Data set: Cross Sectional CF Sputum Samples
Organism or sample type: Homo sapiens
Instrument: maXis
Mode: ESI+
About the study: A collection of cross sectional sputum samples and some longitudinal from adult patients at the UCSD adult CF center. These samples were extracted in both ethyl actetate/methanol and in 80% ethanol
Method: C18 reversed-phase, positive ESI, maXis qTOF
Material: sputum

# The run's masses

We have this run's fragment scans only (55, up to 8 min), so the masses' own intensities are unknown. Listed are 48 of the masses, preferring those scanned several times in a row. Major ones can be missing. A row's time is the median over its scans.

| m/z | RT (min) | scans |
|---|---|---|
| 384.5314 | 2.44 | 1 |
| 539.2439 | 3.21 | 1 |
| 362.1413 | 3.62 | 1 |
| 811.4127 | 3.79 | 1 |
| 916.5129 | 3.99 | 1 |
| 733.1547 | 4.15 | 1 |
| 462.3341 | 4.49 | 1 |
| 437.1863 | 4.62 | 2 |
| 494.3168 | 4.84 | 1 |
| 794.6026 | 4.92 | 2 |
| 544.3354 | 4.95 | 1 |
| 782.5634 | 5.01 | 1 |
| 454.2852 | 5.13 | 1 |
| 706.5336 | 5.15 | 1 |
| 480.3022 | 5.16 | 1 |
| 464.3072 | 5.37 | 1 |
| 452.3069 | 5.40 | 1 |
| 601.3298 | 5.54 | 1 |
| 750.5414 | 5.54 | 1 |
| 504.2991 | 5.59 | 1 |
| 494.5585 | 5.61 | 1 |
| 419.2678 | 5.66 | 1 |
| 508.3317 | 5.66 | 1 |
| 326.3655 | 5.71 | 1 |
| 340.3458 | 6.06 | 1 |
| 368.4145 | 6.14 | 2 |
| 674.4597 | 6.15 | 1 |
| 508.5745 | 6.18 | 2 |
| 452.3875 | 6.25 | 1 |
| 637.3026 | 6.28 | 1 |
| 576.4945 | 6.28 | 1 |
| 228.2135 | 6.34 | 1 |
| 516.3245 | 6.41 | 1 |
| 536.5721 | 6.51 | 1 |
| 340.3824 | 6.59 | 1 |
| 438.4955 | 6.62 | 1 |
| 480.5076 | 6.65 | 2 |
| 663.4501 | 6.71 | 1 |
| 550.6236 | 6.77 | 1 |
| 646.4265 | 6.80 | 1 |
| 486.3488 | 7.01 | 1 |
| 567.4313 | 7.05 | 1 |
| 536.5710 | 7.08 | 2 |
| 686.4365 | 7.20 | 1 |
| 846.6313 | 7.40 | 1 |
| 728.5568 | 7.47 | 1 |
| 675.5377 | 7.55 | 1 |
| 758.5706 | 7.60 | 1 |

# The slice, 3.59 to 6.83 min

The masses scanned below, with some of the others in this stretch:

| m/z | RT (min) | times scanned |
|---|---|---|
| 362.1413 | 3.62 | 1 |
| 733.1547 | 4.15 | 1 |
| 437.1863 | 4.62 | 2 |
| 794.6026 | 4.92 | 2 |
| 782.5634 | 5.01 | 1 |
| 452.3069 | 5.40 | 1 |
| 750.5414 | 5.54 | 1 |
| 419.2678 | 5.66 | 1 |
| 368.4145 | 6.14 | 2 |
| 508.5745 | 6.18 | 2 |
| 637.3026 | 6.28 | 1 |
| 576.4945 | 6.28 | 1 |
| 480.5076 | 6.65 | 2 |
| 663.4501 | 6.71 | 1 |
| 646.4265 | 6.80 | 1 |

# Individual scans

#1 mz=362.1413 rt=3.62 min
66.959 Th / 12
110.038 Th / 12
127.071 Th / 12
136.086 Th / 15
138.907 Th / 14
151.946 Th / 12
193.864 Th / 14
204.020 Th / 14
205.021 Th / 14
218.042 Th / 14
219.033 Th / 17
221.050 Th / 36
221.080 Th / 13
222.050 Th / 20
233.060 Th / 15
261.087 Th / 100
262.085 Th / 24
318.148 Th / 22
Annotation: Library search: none. Formula: undetermined.

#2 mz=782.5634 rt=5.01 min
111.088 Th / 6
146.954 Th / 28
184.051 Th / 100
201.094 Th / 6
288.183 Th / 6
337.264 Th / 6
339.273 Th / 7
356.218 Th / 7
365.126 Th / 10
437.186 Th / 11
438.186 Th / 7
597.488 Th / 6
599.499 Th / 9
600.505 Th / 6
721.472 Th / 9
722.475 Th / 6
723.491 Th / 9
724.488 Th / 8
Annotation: Best ion formula, uncertain: C44H81NO8P+. This scan alone may not settle the call. (p = 0.67).
Assigned peaks: 356.218 C15H35NO6P+; 723.491 C41H72O8P+ (C3H9N lost); 724.488 C40H71NO8P+ (C4H10 lost)

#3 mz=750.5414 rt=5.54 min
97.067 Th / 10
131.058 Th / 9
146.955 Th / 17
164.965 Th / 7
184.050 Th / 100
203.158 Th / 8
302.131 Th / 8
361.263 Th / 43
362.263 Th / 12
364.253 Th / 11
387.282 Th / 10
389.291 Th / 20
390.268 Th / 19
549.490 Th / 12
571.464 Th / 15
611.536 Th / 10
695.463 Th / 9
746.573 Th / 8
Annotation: A weak lead: PE O-38:6, C43H76NO7P, [M+H]+. (p = 0.58).
Assigned peaks: 611.536 C41H71O3+

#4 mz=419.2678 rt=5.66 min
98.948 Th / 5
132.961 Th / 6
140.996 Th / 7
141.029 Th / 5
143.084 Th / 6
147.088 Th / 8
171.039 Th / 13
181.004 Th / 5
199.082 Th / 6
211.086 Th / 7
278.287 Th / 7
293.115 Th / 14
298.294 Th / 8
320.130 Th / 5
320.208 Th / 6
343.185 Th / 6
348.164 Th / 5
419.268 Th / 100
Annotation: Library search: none. Formula: undetermined. By mass alone: 171.039 C6H7N2O4+, 141.029 C5H5N2O3+.

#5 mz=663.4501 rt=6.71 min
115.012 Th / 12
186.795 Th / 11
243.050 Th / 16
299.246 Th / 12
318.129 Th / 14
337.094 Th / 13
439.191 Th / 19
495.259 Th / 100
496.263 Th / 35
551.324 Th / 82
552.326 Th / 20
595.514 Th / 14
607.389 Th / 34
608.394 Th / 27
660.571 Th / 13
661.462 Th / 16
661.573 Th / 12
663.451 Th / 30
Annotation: Best ion formula, uncertain: C42H64O4P+. Some main peaks are unassigned, so the spectrum may be mixed.

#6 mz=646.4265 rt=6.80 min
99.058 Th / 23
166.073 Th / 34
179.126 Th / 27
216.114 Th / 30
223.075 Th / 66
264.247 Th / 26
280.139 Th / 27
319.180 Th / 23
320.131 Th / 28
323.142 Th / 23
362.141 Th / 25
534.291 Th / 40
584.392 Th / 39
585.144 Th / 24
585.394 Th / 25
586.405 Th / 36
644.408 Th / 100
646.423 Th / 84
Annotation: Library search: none. Formula: undetermined. Mass differences fit C2H4O2 to 586.405.

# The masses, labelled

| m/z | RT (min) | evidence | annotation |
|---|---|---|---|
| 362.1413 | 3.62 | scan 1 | unassigned |
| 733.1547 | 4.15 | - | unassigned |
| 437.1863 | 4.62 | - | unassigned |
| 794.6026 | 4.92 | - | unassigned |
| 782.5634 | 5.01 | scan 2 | tentatively C44H81NO8P+ |
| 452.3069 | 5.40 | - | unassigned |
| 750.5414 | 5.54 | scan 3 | tentatively PE O-38:6, C43H76NO7P [M+H]+ |
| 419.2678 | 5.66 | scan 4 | unassigned |
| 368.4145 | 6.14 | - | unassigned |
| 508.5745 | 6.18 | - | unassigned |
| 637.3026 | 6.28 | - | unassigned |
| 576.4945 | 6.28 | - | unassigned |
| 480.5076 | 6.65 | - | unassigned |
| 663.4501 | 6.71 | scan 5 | tentatively C42H64O4P+ (the spectrum may be mixed) |
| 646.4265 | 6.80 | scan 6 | unassigned |